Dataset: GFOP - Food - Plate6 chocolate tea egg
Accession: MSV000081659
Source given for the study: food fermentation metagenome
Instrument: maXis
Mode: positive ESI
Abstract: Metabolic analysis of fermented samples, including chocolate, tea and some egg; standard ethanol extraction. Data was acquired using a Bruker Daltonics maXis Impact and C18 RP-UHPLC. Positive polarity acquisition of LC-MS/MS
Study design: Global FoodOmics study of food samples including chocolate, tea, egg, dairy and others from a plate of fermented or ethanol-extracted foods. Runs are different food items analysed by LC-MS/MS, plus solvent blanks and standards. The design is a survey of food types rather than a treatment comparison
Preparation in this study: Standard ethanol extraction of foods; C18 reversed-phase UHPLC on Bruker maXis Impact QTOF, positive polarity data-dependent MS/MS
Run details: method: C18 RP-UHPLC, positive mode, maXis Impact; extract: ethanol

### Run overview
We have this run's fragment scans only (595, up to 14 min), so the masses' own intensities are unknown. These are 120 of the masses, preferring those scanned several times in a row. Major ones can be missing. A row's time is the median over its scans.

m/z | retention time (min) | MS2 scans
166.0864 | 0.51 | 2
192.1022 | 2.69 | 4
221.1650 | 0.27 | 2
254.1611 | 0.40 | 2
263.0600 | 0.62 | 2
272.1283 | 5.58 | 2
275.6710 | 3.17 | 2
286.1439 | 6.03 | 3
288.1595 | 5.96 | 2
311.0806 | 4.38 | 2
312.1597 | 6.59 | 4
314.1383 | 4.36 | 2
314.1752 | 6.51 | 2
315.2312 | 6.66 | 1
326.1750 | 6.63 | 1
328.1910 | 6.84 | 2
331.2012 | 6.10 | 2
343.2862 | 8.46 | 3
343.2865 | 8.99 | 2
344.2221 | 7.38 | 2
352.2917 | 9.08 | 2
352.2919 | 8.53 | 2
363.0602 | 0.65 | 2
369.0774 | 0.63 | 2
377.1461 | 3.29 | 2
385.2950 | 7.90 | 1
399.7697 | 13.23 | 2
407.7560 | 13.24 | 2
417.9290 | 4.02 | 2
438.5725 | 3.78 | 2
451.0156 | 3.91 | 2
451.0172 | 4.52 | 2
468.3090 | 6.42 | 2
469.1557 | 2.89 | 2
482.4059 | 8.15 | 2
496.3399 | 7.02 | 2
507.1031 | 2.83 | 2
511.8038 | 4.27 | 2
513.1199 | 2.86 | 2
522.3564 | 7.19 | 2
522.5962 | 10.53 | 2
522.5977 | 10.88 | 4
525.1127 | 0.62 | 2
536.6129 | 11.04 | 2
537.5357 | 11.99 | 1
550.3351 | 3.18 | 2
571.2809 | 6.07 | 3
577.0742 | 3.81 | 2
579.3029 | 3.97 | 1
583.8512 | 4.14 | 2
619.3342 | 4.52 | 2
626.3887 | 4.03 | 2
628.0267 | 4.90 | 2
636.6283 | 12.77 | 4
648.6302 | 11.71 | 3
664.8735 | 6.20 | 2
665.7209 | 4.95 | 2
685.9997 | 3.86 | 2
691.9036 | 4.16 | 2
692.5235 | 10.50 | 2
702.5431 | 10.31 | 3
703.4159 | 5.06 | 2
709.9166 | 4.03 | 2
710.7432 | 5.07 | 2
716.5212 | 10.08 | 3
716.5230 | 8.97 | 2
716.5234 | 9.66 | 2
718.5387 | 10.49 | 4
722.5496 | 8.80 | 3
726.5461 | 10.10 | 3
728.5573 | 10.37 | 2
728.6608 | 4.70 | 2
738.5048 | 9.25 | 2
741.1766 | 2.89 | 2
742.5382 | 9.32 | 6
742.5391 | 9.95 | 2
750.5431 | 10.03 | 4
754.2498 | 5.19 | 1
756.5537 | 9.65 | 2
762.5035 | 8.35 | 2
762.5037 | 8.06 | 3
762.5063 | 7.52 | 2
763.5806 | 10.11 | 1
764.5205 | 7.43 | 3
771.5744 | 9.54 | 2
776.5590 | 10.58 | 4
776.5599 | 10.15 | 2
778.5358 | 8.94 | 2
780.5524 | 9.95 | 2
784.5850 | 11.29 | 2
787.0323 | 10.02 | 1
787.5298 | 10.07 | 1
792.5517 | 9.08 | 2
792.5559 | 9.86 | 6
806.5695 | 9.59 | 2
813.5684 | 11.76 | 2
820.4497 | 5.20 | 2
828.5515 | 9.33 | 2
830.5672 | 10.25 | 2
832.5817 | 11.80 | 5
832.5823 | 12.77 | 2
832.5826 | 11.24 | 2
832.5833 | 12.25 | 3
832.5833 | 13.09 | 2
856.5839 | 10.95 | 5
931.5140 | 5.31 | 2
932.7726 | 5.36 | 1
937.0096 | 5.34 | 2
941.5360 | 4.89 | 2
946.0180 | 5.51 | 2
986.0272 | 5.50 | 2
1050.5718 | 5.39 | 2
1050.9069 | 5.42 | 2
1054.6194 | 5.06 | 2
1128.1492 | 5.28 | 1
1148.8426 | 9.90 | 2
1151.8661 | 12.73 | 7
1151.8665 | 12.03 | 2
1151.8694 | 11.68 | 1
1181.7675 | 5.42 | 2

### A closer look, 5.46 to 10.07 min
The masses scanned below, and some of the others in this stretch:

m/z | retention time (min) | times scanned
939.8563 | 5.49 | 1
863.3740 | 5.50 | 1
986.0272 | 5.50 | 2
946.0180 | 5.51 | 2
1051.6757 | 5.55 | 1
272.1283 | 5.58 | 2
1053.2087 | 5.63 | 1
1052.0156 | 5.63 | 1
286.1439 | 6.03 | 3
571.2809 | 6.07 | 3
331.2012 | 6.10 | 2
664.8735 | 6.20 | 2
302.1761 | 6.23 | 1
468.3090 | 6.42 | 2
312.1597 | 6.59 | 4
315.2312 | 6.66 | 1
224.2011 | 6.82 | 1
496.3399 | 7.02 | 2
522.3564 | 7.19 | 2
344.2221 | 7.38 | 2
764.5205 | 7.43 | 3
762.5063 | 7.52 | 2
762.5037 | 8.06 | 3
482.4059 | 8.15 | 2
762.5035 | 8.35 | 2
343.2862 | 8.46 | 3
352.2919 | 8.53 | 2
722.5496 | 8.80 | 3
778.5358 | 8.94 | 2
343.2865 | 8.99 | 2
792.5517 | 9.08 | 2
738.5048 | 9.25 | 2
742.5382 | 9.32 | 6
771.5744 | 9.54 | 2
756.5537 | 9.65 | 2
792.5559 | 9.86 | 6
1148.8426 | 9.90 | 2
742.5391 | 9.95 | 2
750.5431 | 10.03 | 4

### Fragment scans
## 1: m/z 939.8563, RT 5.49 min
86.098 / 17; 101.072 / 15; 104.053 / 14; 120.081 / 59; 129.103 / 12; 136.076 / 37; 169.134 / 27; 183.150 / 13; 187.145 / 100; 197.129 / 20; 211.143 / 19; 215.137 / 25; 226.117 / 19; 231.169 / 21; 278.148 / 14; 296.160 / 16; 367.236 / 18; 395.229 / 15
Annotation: Fragments with one fitting formula: 169.134 C9H17N2O+, 129.103 C6H13N2O+, 120.081 C8H10N+, 101.072 C4H9N2O+.

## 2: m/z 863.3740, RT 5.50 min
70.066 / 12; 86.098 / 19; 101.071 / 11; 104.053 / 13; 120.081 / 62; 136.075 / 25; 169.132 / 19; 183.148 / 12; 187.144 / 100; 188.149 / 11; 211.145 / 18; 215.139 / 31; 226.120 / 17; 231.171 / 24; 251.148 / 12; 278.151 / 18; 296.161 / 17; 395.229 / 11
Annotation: Fragments with one fitting formula: 120.081 C8H10N+, 101.071 C4H9N2O+.

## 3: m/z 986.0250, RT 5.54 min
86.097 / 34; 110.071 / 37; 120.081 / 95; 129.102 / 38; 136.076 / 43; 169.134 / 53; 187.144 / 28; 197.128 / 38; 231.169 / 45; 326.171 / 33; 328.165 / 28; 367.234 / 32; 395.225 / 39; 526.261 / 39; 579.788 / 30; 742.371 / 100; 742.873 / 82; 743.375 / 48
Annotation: Fragments with one fitting formula: 169.134 C9H17N2O+, 129.102 C6H13N2O+, 120.081 C8H10N+, 110.071 C5H8N3+, 86.097 C5H12N+.

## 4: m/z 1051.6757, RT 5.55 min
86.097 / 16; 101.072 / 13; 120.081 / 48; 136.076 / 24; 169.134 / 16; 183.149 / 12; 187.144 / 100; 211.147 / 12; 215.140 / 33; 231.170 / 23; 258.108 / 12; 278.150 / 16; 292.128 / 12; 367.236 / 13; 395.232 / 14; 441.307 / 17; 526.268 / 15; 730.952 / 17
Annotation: Fragments with one fitting formula: 169.134 C9H17N2O+, 136.076 C8H10NO+, 120.081 C8H10N+, 101.072 C4H9N2O+, 86.097 C5H12N+.

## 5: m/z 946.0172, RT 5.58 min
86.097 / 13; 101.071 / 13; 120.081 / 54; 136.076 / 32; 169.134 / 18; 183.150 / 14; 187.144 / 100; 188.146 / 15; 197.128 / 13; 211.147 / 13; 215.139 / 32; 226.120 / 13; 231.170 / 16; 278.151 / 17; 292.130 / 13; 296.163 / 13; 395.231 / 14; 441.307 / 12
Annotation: Fragments with one fitting formula: 169.134 C9H17N2O+, 136.076 C8H10NO+, 120.081 C8H10N+, 101.071 C4H9N2O+, 86.097 C5H12N+.

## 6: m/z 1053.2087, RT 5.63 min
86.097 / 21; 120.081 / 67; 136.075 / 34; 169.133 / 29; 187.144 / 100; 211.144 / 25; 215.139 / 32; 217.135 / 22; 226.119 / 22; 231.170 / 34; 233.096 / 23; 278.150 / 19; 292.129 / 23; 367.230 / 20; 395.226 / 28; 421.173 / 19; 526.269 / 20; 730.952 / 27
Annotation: Fragments with one fitting formula: 120.081 C8H10N+.

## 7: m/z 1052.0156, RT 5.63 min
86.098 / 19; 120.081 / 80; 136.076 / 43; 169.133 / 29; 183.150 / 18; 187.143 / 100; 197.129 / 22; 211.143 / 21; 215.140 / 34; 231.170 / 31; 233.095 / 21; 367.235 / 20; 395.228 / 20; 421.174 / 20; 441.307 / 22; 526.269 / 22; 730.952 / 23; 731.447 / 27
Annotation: Fragments with one fitting formula: 136.076 C8H10NO+, 120.081 C8H10N+.

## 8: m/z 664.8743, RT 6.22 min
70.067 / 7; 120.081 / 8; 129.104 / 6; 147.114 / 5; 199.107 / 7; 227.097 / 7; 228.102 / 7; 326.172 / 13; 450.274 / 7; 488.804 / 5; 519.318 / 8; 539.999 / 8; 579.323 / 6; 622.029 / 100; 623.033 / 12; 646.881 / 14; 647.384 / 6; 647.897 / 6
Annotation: Fragments with one fitting formula: 147.114 C6H15N2O2+, 120.081 C8H10N+.

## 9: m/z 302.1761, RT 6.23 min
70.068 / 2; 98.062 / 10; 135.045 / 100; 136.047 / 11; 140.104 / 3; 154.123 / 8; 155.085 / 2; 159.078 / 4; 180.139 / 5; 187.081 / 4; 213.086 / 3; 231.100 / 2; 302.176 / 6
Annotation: Formula candidates: C18H24NO3+ 0.65. The first would be C18H23NO3 as [M+H]+. Assuming C18H24NO3+: assigned product ions: 180.139 C11H18NO+, 154.123 C9H16NO+, 135.045 C8H7O2+.

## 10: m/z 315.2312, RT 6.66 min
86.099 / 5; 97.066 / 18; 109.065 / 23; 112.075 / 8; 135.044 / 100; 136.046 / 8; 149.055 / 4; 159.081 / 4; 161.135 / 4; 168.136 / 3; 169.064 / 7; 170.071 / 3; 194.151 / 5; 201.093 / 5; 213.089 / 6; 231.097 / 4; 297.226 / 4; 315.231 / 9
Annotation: Fragments with one fitting formula: 109.065 C7H9O+, 97.066 C6H9O+. Formula candidates: C21H31O2+ 0.29.

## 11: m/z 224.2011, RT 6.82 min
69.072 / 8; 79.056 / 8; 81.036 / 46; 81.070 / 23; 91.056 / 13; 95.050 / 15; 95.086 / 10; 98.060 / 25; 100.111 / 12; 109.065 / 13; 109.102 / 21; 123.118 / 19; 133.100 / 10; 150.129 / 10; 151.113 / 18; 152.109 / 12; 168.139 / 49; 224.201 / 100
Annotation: Probably FA 10:2 amide of isobutylamine, C14H25NO, as [M+H]+. Estimated probability 0.75.
Peak assignments:
  81.070 C6H9+
  95.050 C6H7O+
  95.086 C7H11+
  98.060 C5H8NO+
  109.065 C7H9O+
  109.102 C8H13+
  123.118 C9H15+
  151.113 C10H15O+
  168.139 C10H18NO+
  224.201 precursor

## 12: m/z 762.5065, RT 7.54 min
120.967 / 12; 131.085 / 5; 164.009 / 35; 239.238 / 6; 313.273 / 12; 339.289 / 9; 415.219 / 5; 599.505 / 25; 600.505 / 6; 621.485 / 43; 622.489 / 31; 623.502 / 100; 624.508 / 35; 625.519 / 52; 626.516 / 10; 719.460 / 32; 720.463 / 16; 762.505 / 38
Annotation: Tentatively the lipid PE 36:4 (C41H74NO8P, [M+Na]+). Another ion of the same compound would help confirm this. Estimated probability 0.53.
Peak assignments:
  131.085 C10H11+
  164.009 C2H8NNaO4P+
  239.238 C16H31O+
  313.273 C19H37O3+
  339.289 C19H40NaO3+
  599.505 C39H67O4+
  621.485 C39H66NaO4+
  625.519 C39H70NaO4+
  626.516 C40H68NO4+
  762.505 precursor

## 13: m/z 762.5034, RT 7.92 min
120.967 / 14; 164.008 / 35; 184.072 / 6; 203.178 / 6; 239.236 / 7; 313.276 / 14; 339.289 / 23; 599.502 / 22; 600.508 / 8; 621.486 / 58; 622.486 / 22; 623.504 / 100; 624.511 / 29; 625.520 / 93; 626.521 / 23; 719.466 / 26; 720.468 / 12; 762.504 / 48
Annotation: Neutral losses: C2H8NO4P to 621.486.

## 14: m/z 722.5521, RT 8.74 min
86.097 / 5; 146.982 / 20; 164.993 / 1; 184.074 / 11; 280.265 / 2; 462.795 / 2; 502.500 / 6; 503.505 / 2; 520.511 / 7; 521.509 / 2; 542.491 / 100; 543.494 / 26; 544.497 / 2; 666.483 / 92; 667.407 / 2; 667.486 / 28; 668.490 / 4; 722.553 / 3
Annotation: Likely formula C40H77NO8 ([M+Na]+, ion C40H77NNaO8+). Some main peaks are unassigned, so the spectrum may be mixed.

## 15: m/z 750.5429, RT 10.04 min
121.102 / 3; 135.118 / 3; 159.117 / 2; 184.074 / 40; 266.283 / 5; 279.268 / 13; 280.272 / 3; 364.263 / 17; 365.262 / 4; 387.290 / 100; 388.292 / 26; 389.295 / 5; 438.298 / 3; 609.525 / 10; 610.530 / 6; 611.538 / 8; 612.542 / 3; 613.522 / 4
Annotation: Composition C43H77NO7P+; not identified further. Estimated probability 1.00. Class: Glycerophospholipids.
Peak assignments:
  184.074 C5H15NO4P+
  279.268 C19H35O+
  387.290 C25H39O3+
  609.525 C41H69O3+

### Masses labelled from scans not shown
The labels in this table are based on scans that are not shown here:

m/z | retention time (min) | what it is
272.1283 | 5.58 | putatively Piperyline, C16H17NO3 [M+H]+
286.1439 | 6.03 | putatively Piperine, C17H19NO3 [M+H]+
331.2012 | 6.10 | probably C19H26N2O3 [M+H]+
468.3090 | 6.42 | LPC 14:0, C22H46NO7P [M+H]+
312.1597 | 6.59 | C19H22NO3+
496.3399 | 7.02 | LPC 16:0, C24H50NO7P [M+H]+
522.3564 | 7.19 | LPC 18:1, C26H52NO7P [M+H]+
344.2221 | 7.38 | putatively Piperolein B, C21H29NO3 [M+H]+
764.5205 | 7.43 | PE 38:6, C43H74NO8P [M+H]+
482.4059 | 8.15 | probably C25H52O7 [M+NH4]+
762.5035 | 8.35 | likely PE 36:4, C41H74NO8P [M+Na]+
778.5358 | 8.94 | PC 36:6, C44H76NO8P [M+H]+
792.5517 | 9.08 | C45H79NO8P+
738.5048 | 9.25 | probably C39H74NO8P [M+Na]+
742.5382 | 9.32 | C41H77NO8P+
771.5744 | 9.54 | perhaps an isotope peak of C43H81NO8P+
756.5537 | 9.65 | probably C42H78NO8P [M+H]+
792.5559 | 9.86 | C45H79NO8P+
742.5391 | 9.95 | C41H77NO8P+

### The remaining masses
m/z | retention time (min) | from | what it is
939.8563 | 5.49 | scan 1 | unassigned
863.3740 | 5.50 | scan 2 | unassigned
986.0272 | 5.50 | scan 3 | unassigned
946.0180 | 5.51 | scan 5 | unassigned
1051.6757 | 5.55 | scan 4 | unassigned
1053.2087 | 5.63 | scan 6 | unassigned
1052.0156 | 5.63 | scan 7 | unassigned
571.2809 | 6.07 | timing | probably [2M+H]+ of the molecule that gives 286.1439 (putatively Piperine)
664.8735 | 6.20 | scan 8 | unassigned
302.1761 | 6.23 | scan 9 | unassigned
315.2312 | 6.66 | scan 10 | unassigned
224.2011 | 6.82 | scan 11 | likely FA 10:2 amide of isobutylamine, C14H25NO [M+H]+
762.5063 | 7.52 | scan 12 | tentatively PE 36:4, C41H74NO8P [M+Na]+
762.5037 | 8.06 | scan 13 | unassigned
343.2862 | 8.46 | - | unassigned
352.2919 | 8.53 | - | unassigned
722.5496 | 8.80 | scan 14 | probably C40H77NO8 [M+Na]+ (the spectrum may be mixed)
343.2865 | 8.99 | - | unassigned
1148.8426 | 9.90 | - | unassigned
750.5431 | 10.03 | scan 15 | C43H77NO7P+

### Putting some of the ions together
- At 6.03 min, 2 masses probably come from one molecule, putatively Piperine (C17H19NO3): 286.1439 [M+H]+ and 571.2809 [2M+H]+.